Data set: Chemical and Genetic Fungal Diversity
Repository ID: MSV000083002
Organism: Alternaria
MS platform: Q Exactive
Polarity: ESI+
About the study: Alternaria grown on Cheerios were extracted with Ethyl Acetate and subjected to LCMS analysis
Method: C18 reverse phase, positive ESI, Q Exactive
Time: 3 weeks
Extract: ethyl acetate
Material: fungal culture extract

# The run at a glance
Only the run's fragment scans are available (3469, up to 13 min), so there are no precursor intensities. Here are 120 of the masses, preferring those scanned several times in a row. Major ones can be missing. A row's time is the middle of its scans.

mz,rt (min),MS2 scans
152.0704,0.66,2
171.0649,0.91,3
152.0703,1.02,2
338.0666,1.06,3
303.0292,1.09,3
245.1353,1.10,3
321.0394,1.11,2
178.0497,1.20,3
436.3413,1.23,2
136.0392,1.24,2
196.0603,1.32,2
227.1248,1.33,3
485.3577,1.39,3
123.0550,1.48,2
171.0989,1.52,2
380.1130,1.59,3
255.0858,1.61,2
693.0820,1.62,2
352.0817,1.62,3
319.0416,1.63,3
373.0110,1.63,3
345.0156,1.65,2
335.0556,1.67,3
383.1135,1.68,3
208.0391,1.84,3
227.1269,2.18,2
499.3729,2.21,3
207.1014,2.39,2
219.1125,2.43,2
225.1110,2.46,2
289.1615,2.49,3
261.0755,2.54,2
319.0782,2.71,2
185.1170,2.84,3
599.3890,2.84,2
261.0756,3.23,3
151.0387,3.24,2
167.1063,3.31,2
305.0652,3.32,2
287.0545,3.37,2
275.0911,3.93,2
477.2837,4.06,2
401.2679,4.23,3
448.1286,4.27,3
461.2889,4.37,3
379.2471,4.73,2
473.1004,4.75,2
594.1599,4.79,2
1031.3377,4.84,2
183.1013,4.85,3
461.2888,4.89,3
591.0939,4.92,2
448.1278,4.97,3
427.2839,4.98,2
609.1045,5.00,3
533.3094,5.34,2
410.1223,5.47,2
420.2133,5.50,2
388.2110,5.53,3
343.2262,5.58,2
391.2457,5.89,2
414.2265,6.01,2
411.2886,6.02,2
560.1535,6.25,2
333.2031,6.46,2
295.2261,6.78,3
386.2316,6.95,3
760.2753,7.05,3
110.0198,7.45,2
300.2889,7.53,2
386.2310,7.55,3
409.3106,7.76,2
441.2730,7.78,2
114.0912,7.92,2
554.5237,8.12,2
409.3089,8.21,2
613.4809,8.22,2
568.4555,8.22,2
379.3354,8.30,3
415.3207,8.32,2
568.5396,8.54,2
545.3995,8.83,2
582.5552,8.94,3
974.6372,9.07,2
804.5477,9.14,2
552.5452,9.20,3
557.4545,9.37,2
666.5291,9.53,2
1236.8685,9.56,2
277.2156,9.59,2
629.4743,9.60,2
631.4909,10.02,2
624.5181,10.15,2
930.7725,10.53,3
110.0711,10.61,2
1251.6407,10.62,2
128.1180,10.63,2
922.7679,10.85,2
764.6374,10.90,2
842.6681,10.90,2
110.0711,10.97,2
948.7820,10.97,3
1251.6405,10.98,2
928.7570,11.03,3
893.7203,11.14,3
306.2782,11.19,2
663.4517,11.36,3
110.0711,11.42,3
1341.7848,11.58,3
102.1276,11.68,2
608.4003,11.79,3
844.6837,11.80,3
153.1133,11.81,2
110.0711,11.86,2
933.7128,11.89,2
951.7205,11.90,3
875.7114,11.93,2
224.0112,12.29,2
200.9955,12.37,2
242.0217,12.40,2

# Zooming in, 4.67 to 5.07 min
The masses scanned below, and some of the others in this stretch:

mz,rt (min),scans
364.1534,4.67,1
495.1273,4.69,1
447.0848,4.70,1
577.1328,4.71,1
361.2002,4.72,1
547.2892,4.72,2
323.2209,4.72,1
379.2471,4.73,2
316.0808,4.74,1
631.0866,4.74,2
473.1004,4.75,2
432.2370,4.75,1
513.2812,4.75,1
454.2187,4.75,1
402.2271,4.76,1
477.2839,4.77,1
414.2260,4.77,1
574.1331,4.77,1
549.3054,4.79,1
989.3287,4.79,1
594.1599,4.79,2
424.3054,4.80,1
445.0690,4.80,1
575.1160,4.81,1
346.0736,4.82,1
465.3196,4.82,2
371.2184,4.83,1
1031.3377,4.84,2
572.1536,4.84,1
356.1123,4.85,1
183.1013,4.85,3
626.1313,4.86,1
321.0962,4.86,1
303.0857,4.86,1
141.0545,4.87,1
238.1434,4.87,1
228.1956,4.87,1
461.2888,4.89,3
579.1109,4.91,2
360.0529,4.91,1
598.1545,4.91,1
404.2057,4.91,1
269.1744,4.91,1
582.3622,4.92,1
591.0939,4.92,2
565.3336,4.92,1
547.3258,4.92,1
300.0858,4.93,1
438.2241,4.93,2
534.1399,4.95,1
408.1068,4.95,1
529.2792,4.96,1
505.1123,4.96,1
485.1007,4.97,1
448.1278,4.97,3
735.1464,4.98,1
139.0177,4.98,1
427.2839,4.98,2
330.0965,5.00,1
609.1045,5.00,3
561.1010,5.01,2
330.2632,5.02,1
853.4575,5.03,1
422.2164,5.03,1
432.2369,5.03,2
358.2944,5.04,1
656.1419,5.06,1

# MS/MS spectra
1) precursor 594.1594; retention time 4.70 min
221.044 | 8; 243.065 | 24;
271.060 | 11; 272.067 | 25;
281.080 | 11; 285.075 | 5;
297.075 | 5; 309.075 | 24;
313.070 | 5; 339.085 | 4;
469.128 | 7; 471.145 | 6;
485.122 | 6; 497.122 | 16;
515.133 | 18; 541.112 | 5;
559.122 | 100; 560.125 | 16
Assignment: C30H28NO12+; most likely C30H24O12 as [M+NH4]+. No structure assigned. Estimated probability 0.97.
Candidates for C30H24O12 [M+NH4]+, with the chance of each:
COc1cc(O)c2c(c1)C1=C(c3c(O)c(O)cc(C)c3-c3cc(OC)cc(O)c3C(=O)O)C(=O)C(O)=CC1(C)OC2=O 20%
COc1cc(O)c2c(c1)C1=CC(=O)C3(O)Oc4c(O)cc(C)c(-c5cc(OC)cc(O)c5C(=O)O)c4C3C1(C)OC2=O (in silico) 3%
not listed 77%

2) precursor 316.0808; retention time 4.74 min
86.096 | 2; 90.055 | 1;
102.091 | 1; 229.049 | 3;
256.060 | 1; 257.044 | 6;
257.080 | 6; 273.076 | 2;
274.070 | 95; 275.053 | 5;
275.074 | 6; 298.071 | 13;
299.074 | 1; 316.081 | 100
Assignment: Ion formula probably C16H14NO6+. Estimated probability 0.66.

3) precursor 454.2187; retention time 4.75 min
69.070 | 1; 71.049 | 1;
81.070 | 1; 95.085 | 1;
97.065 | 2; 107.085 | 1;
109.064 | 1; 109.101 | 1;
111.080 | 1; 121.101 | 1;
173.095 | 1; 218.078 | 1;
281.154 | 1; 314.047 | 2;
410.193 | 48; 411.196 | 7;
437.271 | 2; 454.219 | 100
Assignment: C24H33NNaO6+; most likely C24H33NO6 as [M+Na]+. No structure assigned. Estimated probability 0.97.

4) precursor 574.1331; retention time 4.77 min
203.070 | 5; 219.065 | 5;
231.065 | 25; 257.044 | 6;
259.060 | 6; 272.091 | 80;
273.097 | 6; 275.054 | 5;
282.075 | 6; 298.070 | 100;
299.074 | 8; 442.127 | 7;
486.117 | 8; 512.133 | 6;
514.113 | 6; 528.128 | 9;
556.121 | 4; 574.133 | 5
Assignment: The ion is C30H24NO11+. Estimated probability 1.00.

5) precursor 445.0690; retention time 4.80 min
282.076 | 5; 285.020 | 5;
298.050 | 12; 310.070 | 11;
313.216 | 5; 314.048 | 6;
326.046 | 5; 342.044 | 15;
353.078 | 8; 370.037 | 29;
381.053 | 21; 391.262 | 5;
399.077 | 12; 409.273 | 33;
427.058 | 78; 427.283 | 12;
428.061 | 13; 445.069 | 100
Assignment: Neutral losses: H2O to 427.058, CH2O2 + H2O to 381.053, C2H5NO2 to 370.037. Ion formula probably C20H17N2O8S+. Estimated probability 0.81.

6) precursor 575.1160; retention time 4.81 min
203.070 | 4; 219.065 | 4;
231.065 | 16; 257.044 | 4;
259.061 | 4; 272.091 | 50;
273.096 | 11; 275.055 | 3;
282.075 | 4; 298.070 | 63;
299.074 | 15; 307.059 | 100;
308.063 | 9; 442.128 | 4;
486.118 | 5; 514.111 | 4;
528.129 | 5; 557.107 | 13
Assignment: Neutral losses: H2O to 557.107. Ion formula probably C30H23O12+. This scan alone may not settle the call.

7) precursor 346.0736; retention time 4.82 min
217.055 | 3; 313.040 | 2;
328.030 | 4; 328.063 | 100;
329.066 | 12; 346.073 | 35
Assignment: Neutral losses: H2O to 328.063. Formula candidates: C17H16NO5S+, score 0.82. If right, neutral C17H15NO5S, [M+H]+.

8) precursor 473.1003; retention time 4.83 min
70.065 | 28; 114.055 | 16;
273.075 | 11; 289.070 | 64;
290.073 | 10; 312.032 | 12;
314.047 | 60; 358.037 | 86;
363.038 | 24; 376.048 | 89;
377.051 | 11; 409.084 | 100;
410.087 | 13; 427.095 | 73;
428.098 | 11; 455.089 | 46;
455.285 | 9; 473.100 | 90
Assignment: Neutral losses: H2O to 455.089, CH2O2 to 427.095, CH2O2 + H2O to 409.084. C22H21N2O8S+; most likely C22H20N2O8S as [M+H]+. No structure assigned. Estimated probability 0.79.

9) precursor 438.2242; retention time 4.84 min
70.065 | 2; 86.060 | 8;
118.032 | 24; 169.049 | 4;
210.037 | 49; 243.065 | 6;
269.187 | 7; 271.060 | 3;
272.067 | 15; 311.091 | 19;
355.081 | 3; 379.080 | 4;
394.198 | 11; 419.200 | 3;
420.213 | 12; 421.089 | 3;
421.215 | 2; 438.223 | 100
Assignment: Neutral losses: H2O to 420.213. C24H33NNaO5+; most likely C24H33NO5 as [M+Na]+. No structure assigned. This scan alone may not settle the call. Estimated probability 0.87.

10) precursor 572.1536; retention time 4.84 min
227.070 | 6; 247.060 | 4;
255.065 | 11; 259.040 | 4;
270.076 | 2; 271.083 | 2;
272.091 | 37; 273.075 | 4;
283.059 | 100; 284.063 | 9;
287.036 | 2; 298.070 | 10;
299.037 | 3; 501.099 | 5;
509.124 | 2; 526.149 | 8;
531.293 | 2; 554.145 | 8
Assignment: Formula only (level 4): C24H23ClFN9O5, [M+H]+.

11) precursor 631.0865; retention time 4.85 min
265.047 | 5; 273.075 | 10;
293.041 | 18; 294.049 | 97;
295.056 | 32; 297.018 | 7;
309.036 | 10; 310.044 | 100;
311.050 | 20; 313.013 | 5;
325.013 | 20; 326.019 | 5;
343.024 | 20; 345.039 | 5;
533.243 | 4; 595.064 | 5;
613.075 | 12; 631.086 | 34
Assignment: C30H24NaO12S+; most likely C30H24O12S as [M+Na]+. No structure assigned. Estimated probability 0.76.

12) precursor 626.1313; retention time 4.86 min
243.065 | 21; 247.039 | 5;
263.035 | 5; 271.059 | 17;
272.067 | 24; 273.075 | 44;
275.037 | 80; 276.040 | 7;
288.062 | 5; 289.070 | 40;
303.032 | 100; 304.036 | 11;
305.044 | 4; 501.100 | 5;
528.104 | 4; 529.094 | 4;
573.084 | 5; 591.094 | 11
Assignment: Neutral losses: H2O + NH3 to 591.094. Ion formula probably C30H28NO12S+. Estimated probability 0.63.

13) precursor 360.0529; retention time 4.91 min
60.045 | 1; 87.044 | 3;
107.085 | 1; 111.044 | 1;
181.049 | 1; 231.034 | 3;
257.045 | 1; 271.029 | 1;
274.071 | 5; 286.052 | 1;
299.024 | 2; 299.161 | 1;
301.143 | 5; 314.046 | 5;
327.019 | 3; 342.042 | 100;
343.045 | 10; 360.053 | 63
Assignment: Neutral losses: H2O to 342.042. C17H14NO6S+; most likely C17H13NO6S as [M+H]+. No structure assigned. Estimated probability 0.74.

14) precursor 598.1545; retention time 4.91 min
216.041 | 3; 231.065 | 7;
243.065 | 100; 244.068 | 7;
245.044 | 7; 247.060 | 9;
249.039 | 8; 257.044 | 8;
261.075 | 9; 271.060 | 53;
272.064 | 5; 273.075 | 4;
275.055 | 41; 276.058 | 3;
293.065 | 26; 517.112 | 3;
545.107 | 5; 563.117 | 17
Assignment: C29H28NO13+; most likely C29H24O13 as [M+NH4]+. No structure assigned. Estimated probability 0.97.

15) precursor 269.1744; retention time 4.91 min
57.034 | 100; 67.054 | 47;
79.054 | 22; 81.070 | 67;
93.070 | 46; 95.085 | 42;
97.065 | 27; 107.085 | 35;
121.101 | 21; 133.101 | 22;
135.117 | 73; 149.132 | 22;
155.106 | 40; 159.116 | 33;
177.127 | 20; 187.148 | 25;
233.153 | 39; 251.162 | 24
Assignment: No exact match. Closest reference: FA 18:2;O3 ([M+H-H2O]+ 311.2217), shifted by -42.0470 (-C3H6). Ion formula C15H25O4+. The link is tentative.

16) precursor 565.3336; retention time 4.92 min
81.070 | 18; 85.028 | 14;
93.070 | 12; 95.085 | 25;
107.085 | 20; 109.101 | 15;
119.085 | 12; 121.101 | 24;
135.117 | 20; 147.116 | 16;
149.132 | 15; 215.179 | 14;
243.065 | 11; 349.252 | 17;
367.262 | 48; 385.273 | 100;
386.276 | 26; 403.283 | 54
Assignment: By mass alone: 135.117 C10H15+, 121.101 C9H13+, 107.085 C8H11+, 95.085 C7H11+, 81.070 C6H9+.

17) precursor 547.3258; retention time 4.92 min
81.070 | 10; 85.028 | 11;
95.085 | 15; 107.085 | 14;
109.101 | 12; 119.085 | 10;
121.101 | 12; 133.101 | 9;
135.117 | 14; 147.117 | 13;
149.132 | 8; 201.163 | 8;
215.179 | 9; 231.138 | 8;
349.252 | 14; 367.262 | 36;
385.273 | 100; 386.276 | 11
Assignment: Neutral losses: C6H10O5 to 385.273, C6H12O6 to 367.262. C31H47O8+; most likely C31H46O8 as [M+H]+. No structure assigned. Estimated probability 0.85.

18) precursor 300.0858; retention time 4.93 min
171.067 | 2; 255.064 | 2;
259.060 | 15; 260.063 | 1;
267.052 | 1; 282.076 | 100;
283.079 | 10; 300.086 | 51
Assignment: The ion is C16H14NO5+. Estimated probability 0.99.

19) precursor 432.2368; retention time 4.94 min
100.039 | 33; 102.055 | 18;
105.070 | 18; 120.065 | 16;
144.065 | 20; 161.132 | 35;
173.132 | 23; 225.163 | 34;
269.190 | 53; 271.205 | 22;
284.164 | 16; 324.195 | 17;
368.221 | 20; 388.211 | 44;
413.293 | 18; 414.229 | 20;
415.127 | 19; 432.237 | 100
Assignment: Neutral losses: CH2O2 + H2O to 368.221. C24H34NO6+; most likely C24H33NO6 as [M+H]+. No structure assigned. This scan alone may not settle the call. Estimated probability 0.81.

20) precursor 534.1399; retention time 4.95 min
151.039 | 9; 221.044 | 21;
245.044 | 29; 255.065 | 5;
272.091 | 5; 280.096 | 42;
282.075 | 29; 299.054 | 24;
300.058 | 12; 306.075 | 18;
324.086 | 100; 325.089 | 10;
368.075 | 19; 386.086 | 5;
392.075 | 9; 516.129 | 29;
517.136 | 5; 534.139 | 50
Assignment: Neutral losses: H2O to 516.129. C28H24NO10+; most likely C28H23NO10 as [M+H]+. No structure assigned. Estimated probability 0.81.

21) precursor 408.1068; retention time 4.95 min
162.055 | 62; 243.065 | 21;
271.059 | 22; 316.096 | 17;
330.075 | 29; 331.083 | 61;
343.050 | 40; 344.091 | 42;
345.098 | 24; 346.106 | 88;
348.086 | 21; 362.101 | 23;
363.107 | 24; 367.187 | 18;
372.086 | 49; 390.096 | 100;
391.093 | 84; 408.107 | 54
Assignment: Neutral losses: H2O to 390.096, 2 H2O to 372.086, CH2O2 to 362.101, CH2O2 + H2O to 344.091. C22H18NO7+; most likely C22H17NO7 as [M+H]+. No structure assigned. Estimated probability 0.88.

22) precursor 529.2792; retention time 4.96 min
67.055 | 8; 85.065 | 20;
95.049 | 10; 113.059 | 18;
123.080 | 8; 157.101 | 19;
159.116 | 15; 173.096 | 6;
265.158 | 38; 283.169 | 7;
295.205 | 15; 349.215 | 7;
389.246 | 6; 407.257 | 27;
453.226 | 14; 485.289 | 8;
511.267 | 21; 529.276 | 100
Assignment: The ion is C30H41O8+. Estimated probability 0.97.

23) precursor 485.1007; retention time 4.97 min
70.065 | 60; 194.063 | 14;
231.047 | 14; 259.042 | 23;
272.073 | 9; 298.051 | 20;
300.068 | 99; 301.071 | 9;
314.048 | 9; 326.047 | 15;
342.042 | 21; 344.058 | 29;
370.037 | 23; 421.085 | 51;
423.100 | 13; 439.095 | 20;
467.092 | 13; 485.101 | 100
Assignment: Neutral losses: CH2O2 to 439.095, CH2O2 + H2O to 421.085. C23H21N2O8S+; most likely C23H20N2O8S as [M+H]+. No structure assigned. Estimated probability 0.75.

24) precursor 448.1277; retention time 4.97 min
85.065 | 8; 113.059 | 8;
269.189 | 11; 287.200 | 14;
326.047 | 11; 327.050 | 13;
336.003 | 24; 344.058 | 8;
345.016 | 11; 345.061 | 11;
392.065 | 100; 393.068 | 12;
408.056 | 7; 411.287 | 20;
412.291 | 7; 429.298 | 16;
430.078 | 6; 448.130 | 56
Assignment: Likely metal adduct ion. Estimated probability 0.50.

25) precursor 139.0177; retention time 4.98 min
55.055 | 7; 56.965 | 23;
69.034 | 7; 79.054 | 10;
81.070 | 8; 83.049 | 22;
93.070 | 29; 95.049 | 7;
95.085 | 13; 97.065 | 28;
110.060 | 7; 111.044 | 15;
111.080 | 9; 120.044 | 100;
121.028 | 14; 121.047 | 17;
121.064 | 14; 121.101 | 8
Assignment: Probably not a sample metabolite as such: calcium adduct ion, CaC4H7N2O+. This scan alone may not settle the call. Estimated probability 0.77.

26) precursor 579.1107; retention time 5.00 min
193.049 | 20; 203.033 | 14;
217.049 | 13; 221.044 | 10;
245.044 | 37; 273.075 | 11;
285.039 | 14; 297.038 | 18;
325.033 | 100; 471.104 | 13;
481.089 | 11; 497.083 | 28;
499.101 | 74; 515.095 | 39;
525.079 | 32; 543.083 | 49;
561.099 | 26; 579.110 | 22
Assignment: C29H23O13+; most likely C29H22O13 as [M+H]+. No structure assigned. Estimated probability 0.99.

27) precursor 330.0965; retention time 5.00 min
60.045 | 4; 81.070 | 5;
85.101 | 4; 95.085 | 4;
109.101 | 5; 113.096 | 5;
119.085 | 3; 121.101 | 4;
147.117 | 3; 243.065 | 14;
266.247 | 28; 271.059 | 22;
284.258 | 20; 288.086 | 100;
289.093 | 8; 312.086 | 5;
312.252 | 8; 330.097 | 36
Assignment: C17H16NO6+; most likely C17H15NO6 as [M+H]+. No structure assigned. Estimated probability 0.86.

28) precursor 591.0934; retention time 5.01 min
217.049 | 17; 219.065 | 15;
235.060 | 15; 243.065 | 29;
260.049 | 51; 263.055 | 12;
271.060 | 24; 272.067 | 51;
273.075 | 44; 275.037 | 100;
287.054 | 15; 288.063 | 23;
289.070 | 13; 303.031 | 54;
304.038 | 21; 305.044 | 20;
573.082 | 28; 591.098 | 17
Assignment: Neutral losses: H2O to 573.082. Ion formula probably C30H23O11S+. Estimated probability 0.77.

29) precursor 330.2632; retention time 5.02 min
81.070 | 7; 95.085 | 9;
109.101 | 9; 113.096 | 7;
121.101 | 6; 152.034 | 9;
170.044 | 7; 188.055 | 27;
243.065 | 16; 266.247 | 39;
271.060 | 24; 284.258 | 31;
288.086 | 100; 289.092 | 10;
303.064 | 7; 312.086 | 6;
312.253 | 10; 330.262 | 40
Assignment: Neutral losses: H2O to 312.253, CH2O2 to 284.258, CH2O2 + H2O to 266.247. C18H36NO4+; most likely C18H35NO4 as [M+H]+. No structure assigned.

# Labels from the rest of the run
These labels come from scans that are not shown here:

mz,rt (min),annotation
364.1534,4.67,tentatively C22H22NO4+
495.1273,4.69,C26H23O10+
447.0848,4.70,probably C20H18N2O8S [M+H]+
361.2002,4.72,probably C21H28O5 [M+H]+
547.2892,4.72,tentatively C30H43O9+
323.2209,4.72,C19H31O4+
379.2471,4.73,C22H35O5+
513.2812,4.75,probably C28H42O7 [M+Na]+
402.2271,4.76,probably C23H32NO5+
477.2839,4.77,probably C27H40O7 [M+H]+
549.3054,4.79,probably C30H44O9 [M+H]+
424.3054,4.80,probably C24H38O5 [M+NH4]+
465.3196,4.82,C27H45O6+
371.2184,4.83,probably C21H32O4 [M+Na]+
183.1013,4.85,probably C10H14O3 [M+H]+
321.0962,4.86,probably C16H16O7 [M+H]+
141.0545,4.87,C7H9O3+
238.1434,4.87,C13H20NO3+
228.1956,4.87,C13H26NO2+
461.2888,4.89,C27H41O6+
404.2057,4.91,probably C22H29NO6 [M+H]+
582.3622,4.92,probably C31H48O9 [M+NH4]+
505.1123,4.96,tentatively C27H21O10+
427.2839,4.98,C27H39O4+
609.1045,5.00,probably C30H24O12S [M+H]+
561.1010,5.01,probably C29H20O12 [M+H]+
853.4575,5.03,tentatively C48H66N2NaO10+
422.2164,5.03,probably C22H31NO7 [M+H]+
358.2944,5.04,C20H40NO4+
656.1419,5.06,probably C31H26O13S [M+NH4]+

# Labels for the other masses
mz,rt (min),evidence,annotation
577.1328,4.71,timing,probably [M+H]+ of the molecule that gives 594.1599 (C30H24O12)
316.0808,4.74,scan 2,tentatively C16H14NO6+
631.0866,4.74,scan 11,probably C30H24O12S [M+Na]+
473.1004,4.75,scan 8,probably C22H20N2O8S [M+H]+
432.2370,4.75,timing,probably [M+H]+ of the molecule that gives 454.2187 (C24H33NO6)
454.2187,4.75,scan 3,probably C24H33NO6 [M+Na]+
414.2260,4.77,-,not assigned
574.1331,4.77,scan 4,C30H24NO11+
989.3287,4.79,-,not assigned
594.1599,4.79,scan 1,probably C30H24O12 [M+NH4]+
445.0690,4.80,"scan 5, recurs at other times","tentatively C20H17N2O8S+ (perhaps background, or a peak's tail)"
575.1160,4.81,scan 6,tentatively C30H23O12+
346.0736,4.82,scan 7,not assigned
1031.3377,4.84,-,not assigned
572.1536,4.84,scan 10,probably C24H23ClFN9O5 [M+H]+
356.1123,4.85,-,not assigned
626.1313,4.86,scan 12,tentatively C30H28NO12S+
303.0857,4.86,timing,probably [M+H-H2O]+ of the molecule that gives 321.0962 (C16H16O7)
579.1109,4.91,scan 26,probably C29H22O13 [M+H]+
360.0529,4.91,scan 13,probably C17H13NO6S [M+H]+
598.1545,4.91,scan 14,probably C29H24O13 [M+NH4]+
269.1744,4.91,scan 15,C15H25O4+
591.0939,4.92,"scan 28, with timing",probably [M+H-H2O]+ of the molecule that gives 609.1045 (C30H24O12S)
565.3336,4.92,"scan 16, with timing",probably [M+H]+ of the molecule that gives 582.3622 (C31H48O9)
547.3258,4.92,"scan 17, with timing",probably [M+H-H2O]+ of the molecule that gives 582.3622 (C31H48O9)
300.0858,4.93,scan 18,C16H14NO5+
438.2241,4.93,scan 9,probably C24H33NO5 [M+Na]+
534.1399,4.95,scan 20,probably C28H23NO10 [M+H]+
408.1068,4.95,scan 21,probably C22H17NO7 [M+H]+
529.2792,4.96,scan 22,C30H41O8+
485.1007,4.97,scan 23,probably C23H20N2O8S [M+H]+
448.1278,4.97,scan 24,probably a metal adduct ion
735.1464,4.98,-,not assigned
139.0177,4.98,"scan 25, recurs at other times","probably a calcium adduct ion (perhaps background, or a peak's tail)"
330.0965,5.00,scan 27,probably C17H15NO6 [M+H]+
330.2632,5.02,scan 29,probably C18H35NO4 [M+H]+
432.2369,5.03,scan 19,probably C24H33NO6 [M+H]+

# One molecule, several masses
- At 4.75 min, 2 masses probably come from one molecule, C24H33NO6: 454.2187 [M+Na]+ and 432.2370 [M+H]+.
- At 4.79 min, 2 masses probably come from one molecule, C30H24O12: 594.1599 [M+NH4]+ and 577.1328 [M+H]+.
- At 4.86 min, 2 masses probably come from one molecule, C16H16O7: 321.0962 [M+H]+ and 303.0857 [M+H-H2O]+.
- At 4.92 min, 3 masses probably come from one molecule, C31H48O9: 582.3622 [M+NH4]+, 565.3336 [M+H]+ and 547.3258 [M+H-H2O]+.
- At 5.00 min, 2 masses probably come from one molecule, C30H24O12S: 609.1045 [M+H]+ and 591.0939 [M+H-H2O]+.